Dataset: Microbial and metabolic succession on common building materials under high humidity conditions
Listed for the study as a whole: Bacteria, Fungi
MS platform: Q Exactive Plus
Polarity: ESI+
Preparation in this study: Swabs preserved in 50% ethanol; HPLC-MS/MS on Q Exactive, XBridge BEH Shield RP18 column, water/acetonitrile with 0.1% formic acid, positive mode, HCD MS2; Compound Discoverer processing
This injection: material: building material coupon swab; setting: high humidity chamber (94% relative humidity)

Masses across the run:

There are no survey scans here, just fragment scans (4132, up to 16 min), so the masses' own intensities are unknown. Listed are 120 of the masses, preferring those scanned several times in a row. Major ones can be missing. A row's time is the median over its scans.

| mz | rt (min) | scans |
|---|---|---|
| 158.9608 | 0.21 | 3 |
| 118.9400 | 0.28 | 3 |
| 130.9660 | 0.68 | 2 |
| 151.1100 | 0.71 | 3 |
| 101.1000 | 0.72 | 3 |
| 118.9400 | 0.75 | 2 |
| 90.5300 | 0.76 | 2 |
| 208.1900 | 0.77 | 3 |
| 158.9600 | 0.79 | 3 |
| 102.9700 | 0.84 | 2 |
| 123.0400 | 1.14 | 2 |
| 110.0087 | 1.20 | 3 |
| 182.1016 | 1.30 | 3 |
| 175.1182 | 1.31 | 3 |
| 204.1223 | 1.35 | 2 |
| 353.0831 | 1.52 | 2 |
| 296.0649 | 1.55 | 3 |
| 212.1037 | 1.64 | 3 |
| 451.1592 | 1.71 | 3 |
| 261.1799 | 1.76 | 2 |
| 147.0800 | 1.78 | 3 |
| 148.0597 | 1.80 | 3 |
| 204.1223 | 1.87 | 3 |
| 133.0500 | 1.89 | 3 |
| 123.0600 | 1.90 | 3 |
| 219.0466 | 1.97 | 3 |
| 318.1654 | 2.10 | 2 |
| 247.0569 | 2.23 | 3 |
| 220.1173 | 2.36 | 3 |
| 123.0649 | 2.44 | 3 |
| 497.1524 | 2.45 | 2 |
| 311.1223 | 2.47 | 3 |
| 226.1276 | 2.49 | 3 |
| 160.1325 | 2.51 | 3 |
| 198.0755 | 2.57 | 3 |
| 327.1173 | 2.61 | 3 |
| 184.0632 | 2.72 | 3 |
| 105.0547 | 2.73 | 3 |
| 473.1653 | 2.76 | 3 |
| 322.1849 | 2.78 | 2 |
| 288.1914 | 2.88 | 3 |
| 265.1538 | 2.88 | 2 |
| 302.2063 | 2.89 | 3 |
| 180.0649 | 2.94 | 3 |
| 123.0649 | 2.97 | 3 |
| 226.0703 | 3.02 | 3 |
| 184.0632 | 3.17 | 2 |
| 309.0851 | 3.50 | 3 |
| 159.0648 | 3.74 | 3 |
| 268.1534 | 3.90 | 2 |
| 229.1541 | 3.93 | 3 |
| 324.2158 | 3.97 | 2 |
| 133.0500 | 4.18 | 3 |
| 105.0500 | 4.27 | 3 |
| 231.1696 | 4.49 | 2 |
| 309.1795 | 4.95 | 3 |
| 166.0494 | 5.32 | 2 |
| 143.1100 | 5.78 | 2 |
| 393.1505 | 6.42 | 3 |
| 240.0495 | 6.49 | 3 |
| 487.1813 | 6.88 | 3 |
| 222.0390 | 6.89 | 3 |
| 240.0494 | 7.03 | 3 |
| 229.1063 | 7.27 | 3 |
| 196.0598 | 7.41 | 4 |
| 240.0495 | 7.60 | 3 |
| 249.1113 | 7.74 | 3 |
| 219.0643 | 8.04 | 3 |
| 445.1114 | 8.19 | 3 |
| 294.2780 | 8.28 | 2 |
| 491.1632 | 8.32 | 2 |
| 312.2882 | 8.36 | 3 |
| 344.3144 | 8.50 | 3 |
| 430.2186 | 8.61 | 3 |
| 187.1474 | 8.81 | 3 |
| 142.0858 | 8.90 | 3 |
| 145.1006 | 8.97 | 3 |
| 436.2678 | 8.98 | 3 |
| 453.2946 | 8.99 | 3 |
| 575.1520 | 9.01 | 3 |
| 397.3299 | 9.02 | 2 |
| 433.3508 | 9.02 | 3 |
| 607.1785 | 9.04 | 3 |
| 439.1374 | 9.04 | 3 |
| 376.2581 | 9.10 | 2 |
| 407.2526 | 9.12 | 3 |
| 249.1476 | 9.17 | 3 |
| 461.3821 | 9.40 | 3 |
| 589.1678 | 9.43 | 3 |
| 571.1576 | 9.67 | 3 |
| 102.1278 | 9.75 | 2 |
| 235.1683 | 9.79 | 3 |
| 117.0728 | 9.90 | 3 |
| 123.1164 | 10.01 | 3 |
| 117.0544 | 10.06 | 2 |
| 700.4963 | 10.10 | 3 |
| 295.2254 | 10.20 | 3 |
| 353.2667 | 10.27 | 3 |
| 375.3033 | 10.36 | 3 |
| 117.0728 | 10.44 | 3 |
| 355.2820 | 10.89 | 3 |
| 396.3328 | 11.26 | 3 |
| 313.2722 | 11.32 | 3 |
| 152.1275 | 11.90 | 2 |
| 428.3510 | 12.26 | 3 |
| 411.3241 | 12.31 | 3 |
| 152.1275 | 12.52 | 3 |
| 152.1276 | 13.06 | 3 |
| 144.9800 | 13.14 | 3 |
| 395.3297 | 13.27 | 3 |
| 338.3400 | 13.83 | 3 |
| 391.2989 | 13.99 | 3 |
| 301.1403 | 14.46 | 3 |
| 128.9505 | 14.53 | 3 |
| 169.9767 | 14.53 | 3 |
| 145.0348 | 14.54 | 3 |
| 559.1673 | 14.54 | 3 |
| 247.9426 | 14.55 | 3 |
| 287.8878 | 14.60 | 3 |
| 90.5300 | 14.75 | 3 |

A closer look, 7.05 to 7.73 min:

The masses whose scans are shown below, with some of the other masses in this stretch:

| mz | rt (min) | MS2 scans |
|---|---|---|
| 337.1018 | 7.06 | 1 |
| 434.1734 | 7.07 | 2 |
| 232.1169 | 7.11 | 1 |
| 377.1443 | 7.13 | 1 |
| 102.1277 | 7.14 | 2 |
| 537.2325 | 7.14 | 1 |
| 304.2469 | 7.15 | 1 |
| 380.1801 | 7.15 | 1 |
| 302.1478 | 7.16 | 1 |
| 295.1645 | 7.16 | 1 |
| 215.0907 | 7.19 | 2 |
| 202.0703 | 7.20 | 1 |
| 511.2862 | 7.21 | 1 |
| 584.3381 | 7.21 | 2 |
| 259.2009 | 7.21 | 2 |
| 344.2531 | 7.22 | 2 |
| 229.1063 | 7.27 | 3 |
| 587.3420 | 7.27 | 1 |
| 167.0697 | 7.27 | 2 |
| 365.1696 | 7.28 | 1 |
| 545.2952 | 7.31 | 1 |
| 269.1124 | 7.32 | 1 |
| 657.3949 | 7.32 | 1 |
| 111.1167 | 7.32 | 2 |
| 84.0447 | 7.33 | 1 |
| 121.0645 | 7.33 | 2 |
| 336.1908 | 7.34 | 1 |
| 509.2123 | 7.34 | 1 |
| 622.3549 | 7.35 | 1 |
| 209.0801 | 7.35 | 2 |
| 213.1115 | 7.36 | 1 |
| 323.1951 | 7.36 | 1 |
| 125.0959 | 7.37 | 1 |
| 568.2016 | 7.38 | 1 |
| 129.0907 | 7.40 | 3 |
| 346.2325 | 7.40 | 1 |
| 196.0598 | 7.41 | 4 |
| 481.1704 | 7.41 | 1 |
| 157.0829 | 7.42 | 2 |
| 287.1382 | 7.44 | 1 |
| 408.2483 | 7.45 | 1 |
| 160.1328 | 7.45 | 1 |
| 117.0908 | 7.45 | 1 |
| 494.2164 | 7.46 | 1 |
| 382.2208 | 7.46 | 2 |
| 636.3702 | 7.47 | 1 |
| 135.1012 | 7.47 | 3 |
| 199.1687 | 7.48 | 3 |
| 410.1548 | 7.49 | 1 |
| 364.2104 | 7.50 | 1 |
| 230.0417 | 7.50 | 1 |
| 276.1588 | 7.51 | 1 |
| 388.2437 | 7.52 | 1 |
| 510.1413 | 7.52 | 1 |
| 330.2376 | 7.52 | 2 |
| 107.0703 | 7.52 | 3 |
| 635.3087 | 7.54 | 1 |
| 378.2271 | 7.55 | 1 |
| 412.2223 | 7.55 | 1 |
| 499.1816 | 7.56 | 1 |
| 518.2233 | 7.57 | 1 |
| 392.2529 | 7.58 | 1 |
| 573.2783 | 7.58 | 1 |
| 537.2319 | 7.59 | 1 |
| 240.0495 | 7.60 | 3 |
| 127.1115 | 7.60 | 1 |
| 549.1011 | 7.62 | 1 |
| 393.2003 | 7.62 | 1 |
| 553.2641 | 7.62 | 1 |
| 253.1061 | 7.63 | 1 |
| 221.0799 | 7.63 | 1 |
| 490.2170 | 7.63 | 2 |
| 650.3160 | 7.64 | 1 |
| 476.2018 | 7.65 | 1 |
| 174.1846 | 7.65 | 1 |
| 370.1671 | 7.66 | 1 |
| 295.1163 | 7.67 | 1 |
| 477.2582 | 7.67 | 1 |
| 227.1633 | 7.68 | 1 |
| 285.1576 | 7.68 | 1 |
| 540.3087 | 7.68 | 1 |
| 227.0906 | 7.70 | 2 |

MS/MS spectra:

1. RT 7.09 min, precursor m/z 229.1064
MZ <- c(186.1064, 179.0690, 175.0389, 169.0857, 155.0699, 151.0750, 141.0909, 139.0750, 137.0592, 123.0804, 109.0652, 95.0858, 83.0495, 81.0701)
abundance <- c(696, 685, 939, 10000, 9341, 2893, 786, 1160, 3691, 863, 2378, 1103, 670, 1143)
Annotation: Neutral losses: C2H4O2 to 169.0857. Small ions: 141.0909 C8H13O2+, 123.0804 C8H11O+, 109.0652 C7H9O+, 95.0858 C7H11+, 81.0701 C6H9+. Ranked ion formulas (unconfirmed): C11H17O5+ 0.86. The first would be C11H16O5 as [M+H]+. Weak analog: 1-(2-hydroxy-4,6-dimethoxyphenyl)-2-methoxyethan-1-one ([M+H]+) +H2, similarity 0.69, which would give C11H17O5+.

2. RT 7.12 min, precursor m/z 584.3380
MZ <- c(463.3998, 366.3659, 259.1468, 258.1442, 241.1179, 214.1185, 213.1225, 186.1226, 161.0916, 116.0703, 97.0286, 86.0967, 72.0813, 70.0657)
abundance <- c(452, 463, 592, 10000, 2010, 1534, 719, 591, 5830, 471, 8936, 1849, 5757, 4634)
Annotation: Likely formula C26H45N7O8 ([M+H]+, ion C26H46N7O8+). This scan alone may not settle the call. Estimated probability 0.86.

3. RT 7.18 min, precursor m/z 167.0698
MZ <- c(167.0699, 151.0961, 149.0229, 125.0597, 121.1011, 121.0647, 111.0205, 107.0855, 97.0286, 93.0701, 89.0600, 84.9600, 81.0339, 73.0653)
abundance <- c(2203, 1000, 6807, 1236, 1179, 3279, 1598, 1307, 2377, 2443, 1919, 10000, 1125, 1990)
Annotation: Neutral losses: C2H2O to 125.0597, CH2O2 to 121.0647, C2H2O3 to 93.0701. Likely formula C9H10O3 ([M+H]+, ion C9H11O3+). Much of the strong signal is not assigned to this ion.

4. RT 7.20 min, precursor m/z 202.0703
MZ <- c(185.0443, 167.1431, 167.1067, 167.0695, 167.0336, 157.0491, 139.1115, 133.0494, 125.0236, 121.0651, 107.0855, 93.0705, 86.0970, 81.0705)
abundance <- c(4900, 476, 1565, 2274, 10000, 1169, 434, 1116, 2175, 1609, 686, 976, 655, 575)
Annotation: Ion formula C8H12NO5+; adduct and structure open. Estimated probability 1.00.

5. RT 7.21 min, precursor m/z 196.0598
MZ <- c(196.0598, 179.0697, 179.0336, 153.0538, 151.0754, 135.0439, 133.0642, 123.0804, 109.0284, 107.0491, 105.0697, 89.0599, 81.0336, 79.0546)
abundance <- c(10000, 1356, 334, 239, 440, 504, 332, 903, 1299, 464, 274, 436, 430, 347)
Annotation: Neutral losses: NH3 to 179.0336, HNCO to 153.0538. Ion formula C9H10NO4+; adduct and structure open. This scan alone may not settle the call. Estimated probability 0.95.

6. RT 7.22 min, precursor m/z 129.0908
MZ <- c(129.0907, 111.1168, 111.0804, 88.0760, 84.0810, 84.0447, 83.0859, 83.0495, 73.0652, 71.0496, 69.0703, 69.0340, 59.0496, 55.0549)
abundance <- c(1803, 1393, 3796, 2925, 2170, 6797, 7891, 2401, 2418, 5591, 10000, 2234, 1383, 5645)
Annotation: Neutral losses: H2O to 111.0804, CH2O2 to 83.0859, C2H6O to 83.0495, C2H4O2 to 69.0703. Small ions: 84.0447 C4H6NO+, 83.0859 C6H11+, 71.0496 C4H7O+, 69.0703 C5H9+, 55.0549 C4H7+. Commonly read as 84.0447 (glutamate or glutamine fragment), though other structures fit.

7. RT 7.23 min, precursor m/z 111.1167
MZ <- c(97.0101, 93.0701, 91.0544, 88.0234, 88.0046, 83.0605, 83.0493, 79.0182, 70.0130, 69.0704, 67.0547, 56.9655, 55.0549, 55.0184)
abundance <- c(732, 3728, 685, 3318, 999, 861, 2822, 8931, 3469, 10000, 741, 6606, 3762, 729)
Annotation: Neutral losses: C3H6 to 69.0704, C4H8 to 55.0549. Ion formula C8H15+; adduct and structure open. This scan alone may not settle the call.

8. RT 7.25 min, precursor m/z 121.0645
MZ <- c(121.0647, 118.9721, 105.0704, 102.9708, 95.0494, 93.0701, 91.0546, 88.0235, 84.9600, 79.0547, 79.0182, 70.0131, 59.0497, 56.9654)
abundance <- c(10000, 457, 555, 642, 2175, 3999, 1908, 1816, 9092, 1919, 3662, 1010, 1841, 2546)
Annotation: Neutral losses: CO to 93.0701, CH2O to 91.0546, C2H2O to 79.0547, C3H6 to 79.0182. Ion formula C8H9O+; adduct and structure open.

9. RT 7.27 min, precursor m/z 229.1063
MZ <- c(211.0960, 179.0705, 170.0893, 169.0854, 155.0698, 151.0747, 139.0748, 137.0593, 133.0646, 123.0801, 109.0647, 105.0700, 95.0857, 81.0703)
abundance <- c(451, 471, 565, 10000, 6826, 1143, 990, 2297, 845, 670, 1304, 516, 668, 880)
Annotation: Likely formula C11H16O5 ([M+H]+, ion C11H17O5+). Estimated probability 0.97.

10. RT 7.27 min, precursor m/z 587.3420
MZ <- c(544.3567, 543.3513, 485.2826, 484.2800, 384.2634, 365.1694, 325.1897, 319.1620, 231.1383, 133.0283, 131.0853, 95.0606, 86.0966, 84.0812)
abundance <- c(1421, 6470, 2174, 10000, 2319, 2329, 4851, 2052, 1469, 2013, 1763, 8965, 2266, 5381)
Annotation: Neutral losses: C8H13NO5 to 384.2634. Small ions: 131.0853 C10H11+, 95.0606 C5H7N2+, 86.0966 C5H12N+, 84.0812 C5H10N+. Commonly read as 86.0966 (leucine or isoleucine immonium), 84.0812 (lysine or pipecolate immonium), though other structures fit. Ranked ion formulas (unconfirmed): C31H47N4O7+ 0.09.

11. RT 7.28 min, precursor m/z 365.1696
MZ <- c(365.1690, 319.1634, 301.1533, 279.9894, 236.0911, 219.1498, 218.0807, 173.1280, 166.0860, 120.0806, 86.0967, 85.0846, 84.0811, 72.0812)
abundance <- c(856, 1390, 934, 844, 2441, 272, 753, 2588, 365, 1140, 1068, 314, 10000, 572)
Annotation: Ion formula C18H25N2O6+; adduct and structure open. Estimated probability 0.94.

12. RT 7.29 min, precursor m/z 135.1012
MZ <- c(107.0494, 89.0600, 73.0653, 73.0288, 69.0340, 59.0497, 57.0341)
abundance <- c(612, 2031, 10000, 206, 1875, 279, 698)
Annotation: Neutral losses: C2H6O to 89.0600. Likely 2-(2-Ethoxyethoxy)ethanol, CCOCCOCCO (C6H14O3, [M+H]+). Estimated probability 0.77. Class: Organooxygen compounds.
Chance of each structure for C6H14O3 [M+H]+:
2-(2-Ethoxyethoxy)ethanol, CCOCCOCCO: 0.77
something else: 0.23

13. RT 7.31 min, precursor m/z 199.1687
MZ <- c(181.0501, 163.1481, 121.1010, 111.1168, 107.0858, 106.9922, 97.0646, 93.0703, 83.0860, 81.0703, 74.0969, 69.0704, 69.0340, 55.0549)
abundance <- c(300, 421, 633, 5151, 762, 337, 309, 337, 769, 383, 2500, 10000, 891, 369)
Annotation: Likely formula C12H22O2 ([M+H]+, ion C12H23O2+). Estimated probability 0.88.

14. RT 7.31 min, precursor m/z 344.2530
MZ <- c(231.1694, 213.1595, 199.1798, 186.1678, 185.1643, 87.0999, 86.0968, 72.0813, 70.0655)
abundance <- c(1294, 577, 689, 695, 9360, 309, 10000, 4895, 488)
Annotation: Likely formula C17H33N3O4 ([M+H]+, ion C17H34N3O4+). Estimated probability 0.99.
Chance of each structure for C17H33N3O4 [M+H]+:
Val-Ile-Ile, CCC(C)C(NC(=O)C(NC(=O)C(N)C(C)C)C(C)CC)C(=O)O: 0.06
Val-Ile-Leu, CCC(C)C(NC(=O)C(N)C(C)C)C(=O)NC(CC(C)C)C(=O)O: 0.04
Val-Leu-Ile, CCC(C)C(NC(=O)C(CC(C)C)NC(=O)C(N)C(C)C)C(=O)O: 0.03
something else: 0.87

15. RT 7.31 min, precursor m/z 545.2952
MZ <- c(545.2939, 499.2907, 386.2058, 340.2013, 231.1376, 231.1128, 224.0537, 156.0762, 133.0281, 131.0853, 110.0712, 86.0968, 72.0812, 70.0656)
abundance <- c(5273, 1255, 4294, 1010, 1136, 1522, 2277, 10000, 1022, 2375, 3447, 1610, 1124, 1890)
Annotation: Neutral losses: CH2O2 to 499.2907. Small ions: 156.0762 C6H10N3O2+, 131.0853 C10H11+, 110.0712 C5H8N3+, 86.0968 C5H12N+, 70.0656 C4H8N+. Commonly read as 110.0712 (histidine immonium), 86.0968 (leucine or isoleucine immonium), 70.0656 (proline immonium), though other structures fit. Ranked ion formulas (unconfirmed): C28H41N4O7+ 0.23.

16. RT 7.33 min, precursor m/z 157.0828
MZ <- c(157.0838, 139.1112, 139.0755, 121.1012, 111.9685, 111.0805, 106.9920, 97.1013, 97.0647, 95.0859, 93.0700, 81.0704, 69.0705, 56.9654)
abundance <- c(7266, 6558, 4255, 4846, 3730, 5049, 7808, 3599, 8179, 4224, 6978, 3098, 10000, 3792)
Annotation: Tentative composition C6H14NaO3+. This scan alone may not settle the call. Much of the strong signal is not assigned to this ion.

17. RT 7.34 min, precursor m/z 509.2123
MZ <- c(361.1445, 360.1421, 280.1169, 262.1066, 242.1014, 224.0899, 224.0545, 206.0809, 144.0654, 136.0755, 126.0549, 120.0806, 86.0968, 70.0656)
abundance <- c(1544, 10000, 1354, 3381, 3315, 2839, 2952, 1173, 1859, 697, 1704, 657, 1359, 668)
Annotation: Small ions: 144.0654 C6H10NO3+, 136.0755 C8H10NO+, 126.0549 C6H8NO2+, 86.0968 C5H12N+, 70.0656 C4H8N+.

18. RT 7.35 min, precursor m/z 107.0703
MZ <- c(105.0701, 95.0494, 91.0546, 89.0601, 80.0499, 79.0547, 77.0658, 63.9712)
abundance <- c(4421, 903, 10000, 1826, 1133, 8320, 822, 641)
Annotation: Neutral losses: H2O to 89.0601. Ion formula C4H11O3+; adduct and structure open. This scan alone may not settle the call. Much of the strong signal is not assigned to this ion.

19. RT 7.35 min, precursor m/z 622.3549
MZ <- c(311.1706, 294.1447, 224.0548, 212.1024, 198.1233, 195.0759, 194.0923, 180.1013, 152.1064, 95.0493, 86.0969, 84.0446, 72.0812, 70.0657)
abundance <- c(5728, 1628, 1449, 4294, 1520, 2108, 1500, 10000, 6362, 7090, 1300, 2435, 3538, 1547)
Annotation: Small ions: 95.0493 C6H7O+, 86.0969 C5H12N+, 84.0446 C4H6NO+, 72.0812 C4H10N+, 70.0657 C4H8N+. Commonly read as 84.0446 (glutamate or glutamine fragment), 70.0657 (proline immonium), though other structures fit.

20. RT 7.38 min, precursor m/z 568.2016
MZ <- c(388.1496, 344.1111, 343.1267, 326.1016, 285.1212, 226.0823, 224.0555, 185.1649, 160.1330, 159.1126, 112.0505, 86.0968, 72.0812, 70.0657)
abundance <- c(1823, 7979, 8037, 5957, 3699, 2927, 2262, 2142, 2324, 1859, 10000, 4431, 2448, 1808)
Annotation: Small ions: 160.1330 C8H18NO2+, 159.1126 C7H15N2O2+, 112.0505 C4H6N3O+, 86.0968 C5H12N+, 72.0812 C4H10N+. Commonly read as 86.0968 (leucine or isoleucine immonium), though other structures fit.

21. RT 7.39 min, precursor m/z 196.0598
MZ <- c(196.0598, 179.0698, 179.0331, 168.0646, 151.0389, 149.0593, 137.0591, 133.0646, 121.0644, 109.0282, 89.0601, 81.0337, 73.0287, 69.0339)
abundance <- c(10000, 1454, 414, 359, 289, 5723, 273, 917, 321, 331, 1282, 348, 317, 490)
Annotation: Tentative composition C9H10NO4+.

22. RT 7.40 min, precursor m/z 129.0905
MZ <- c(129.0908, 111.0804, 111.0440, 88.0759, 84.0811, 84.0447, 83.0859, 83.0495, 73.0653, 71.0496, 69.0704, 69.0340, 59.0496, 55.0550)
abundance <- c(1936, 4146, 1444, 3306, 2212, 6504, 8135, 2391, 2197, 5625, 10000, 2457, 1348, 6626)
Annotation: Neutral losses: H2O to 111.0804, CH2O2 to 83.0859, C2H6O to 83.0495, C2H4O2 to 69.0704. Small ions: 111.0804 C7H11O+, 84.0447 C4H6NO+, 83.0859 C6H11+, 71.0496 C4H7O+, 69.0704 C5H9+. Commonly read as 84.0447 (glutamate or glutamine fragment), though other structures fit.

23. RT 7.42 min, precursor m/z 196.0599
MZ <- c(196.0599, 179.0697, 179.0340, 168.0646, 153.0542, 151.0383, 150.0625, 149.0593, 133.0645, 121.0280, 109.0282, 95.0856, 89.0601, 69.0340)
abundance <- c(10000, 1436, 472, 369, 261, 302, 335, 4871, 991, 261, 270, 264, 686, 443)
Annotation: Tentative composition C9H10NO4+.

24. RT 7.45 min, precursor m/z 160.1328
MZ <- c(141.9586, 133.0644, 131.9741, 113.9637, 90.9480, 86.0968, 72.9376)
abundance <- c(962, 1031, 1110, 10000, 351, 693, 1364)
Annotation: Tentative composition C8H18NO2+. This ion alone may not settle the call. Much of the strong signal is not assigned to this ion.

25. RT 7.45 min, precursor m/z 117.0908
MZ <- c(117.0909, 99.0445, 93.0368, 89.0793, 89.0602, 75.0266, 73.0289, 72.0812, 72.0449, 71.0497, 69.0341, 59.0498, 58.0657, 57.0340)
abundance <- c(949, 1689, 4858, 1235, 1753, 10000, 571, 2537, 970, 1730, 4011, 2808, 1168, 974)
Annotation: Neutral losses: C2H4 to 89.0602, C2H6O to 71.0497. Likely formula C6H12O2 ([M+H]+, ion C6H13O2+). Much of the strong signal is not assigned to this ion.

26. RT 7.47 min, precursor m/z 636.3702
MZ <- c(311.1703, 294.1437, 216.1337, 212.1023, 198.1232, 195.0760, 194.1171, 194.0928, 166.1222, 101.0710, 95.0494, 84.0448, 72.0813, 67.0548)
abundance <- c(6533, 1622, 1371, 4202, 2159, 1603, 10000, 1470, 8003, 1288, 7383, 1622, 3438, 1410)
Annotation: Small ions: 101.0710 C4H9N2O+, 95.0494 C6H7O+, 84.0448 C4H6NO+, 72.0813 C4H10N+, 67.0548 C5H7+. Commonly read as 84.0448 (glutamate or glutamine fragment), though other structures fit.

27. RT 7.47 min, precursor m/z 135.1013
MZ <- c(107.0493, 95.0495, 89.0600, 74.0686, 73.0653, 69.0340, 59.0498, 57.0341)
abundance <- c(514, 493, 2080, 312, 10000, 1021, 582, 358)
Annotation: Neutral losses: C2H6O to 89.0600. Likely 2-(2-Ethoxyethoxy)ethanol, CCOCCOCCO (C6H14O3, [M+H]+). Estimated probability 0.77.
Chance of each structure for C6H14O3 [M+H]+:
2-(2-Ethoxyethoxy)ethanol, CCOCCOCCO: 0.77
something else: 0.23

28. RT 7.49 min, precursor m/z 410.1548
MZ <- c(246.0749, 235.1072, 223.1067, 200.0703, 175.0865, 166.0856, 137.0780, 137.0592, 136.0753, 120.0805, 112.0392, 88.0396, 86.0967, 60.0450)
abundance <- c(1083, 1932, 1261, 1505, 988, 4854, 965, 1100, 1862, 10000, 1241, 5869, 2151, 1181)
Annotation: Likely formula C18H23N3O8 ([M+H]+, ion C18H24N3O8+). Estimated probability 0.96.
Chance of each structure for C18H23N3O8 [M+H]+:
CC(=O)NC(CO)C(=O)NC(CC(=O)O)C(=O)NC(Cc1ccccc1)C(=O)O (in silico): 0.12
Glu-Asp-Phe, NC(CCC(=O)O)C(=O)NC(CC(=O)O)C(=O)NC(Cc1ccccc1)C(=O)O: 0.04
something else: 0.84

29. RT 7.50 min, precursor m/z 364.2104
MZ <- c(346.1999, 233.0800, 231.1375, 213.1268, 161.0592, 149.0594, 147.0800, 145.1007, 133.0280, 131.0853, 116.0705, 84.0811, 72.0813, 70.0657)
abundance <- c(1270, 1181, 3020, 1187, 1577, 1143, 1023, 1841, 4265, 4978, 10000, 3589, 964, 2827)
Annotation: Likely formula C20H29NO5 ([M+H]+, ion C20H30NO5+). Estimated probability 0.84.

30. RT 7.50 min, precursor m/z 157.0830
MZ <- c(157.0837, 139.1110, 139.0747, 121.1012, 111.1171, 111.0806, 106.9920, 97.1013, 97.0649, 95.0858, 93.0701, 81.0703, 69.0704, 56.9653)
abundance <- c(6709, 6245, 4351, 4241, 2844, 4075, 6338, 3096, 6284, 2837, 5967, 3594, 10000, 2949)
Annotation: Tentative composition C6H14NaO3+. This scan alone may not settle the call. Much of the strong signal is not assigned to this ion.

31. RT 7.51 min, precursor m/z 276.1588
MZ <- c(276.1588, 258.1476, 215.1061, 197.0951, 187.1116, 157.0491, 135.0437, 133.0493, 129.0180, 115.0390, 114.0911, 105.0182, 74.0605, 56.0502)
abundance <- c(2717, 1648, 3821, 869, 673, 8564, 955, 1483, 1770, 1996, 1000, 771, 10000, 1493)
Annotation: Likely formula C16H21NO3 ([M+H]+, ion C16H22NO3+). Estimated probability 0.72.
Chance of each structure for C16H21NO3 [M+H]+:
4-Hydroxypropranolol, CC(C)NCC(O)COc1ccc(O)c2ccccc12: 0.21
something else: 0.79

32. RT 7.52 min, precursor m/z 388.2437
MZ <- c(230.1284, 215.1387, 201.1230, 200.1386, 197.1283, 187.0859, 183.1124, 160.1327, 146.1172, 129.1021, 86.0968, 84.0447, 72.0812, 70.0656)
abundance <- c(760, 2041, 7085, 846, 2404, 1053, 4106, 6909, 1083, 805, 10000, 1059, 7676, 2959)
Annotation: Likely formula C18H33N3O6 ([M+H]+, ion C18H34N3O6+). Estimated probability 0.98.

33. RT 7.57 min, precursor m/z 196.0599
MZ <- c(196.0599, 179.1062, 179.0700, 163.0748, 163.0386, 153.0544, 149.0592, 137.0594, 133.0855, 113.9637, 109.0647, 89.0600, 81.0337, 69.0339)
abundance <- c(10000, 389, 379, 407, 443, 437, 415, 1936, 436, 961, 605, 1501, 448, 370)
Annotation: Neutral losses: HNCO to 153.0544. Tentative composition C9H10NO4+.

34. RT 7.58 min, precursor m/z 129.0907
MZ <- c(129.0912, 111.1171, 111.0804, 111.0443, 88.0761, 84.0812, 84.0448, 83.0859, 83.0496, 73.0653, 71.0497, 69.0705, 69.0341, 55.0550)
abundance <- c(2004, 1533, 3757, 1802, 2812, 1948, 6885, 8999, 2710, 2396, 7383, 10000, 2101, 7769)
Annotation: Neutral losses: H2O to 111.0804, CH2O2 to 83.0859, C2H6O to 83.0496, C2H4O2 to 69.0705. Small ions: 111.0804 C7H11O+, 84.0448 C4H6NO+, 83.0859 C6H11+, 71.0497 C4H7O+, 69.0705 C5H9+. Commonly read as 84.0448 (glutamate or glutamine fragment), though other structures fit.

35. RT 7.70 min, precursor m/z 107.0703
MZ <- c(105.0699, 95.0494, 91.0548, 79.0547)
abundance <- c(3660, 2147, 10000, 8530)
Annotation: Ion formula C4H11O3+; adduct and structure open. This scan alone may not settle the call. Much of the strong signal is not assigned to this ion.

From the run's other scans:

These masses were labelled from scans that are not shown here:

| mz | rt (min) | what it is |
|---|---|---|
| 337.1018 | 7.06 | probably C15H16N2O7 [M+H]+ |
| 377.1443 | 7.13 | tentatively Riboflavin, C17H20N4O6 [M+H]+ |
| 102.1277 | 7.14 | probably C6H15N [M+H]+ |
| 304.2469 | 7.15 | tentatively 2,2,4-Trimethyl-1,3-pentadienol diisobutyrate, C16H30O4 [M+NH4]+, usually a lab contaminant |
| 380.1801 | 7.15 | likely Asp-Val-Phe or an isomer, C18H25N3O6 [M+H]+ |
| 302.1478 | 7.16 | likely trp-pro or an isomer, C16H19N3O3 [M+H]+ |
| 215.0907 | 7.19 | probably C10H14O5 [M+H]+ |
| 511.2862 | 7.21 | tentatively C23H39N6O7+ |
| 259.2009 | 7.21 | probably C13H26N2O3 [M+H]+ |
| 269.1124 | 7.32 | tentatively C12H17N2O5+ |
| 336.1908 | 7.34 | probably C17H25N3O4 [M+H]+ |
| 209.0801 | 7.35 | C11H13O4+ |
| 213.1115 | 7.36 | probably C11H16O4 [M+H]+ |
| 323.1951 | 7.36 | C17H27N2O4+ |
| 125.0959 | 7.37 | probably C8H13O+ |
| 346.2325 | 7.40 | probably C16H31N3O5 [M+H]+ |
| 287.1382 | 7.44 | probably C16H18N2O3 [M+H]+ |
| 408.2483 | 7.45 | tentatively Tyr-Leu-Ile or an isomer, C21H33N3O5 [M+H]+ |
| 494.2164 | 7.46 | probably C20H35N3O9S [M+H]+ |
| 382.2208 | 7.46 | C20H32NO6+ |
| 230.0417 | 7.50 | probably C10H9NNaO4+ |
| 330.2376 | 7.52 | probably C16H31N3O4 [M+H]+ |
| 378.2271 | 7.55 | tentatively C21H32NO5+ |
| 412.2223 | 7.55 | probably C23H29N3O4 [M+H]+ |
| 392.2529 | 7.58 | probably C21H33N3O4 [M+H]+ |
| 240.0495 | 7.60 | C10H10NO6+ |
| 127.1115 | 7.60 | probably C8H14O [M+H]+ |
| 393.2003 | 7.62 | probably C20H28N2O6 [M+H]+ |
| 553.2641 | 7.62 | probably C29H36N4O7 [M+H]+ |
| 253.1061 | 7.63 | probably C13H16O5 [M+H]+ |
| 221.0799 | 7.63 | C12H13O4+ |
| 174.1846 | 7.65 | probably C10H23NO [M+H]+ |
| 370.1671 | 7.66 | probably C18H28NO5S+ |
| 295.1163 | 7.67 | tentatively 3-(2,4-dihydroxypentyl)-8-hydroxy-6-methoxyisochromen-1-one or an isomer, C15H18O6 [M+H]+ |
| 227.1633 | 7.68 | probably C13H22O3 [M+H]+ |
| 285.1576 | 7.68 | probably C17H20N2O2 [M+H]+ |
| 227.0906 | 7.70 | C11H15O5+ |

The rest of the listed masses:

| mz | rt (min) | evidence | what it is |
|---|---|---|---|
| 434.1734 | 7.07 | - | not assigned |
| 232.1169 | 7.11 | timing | probably [M+NH4]+ of the molecule that gives 215.0907 (C10H14O5) |
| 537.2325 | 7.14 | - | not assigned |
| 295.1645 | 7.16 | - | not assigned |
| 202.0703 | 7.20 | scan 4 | C8H12NO5+ |
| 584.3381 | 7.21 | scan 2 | probably C26H45N7O8 [M+H]+ |
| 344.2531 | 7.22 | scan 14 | probably C17H33N3O4 [M+H]+ |
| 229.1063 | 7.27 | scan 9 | probably C11H16O5 [M+H]+ |
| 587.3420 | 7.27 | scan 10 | not assigned |
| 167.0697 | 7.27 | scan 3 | probably C9H10O3 [M+H]+ (the spectrum may be mixed) |
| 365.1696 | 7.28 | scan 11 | C18H25N2O6+ |
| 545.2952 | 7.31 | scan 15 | not assigned |
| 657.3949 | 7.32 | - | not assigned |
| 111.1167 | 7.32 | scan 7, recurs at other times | probably C8H15+ (perhaps background, or a peak's tail) |
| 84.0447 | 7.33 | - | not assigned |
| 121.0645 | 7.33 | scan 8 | probably C8H9O+ |
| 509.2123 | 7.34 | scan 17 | not assigned |
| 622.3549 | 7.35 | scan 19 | not assigned |
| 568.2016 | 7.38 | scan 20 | not assigned |
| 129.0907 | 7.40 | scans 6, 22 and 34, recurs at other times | not assigned (perhaps background, or a peak's tail) |
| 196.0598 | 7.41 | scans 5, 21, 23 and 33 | probably C9H10NO4+ |
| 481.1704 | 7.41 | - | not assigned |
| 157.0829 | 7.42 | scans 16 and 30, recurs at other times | tentatively C6H14NaO3+ (the spectrum may be mixed) (perhaps background, or a peak's tail) |
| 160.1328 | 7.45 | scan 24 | tentatively C8H18NO2+ (the spectrum may be mixed) |
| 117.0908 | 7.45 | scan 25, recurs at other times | probably C6H12O2 [M+H]+ (the spectrum may be mixed) (perhaps background, or a peak's tail) |
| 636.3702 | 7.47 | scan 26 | not assigned |
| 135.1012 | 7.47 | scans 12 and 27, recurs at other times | likely 2-(2-Ethoxyethoxy)ethanol, C6H14O3 [M+H]+, usually a lab contaminant (perhaps background, or a peak's tail) |
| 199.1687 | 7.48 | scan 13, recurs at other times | probably C12H22O2 [M+H]+ (perhaps background, or a peak's tail) |
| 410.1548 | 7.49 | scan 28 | probably C18H23N3O8 [M+H]+ |
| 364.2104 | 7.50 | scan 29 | probably C20H29NO5 [M+H]+ |
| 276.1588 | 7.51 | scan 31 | probably C16H21NO3 [M+H]+ |
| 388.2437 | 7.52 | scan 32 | probably C18H33N3O6 [M+H]+ |
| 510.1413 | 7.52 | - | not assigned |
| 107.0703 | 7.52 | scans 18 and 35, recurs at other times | probably C4H11O3+ (the spectrum may be mixed) (perhaps background, or a peak's tail) |
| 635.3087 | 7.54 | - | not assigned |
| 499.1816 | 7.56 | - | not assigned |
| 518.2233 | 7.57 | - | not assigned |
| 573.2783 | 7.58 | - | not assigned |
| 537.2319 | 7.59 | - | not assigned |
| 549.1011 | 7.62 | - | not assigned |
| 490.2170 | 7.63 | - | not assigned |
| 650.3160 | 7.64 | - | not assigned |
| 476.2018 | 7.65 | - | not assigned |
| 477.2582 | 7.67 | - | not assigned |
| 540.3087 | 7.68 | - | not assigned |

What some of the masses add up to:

- At 7.19 min, 2 masses probably come from one molecule, C10H14O5: 215.0907 [M+H]+ and 232.1169 [M+NH4]+.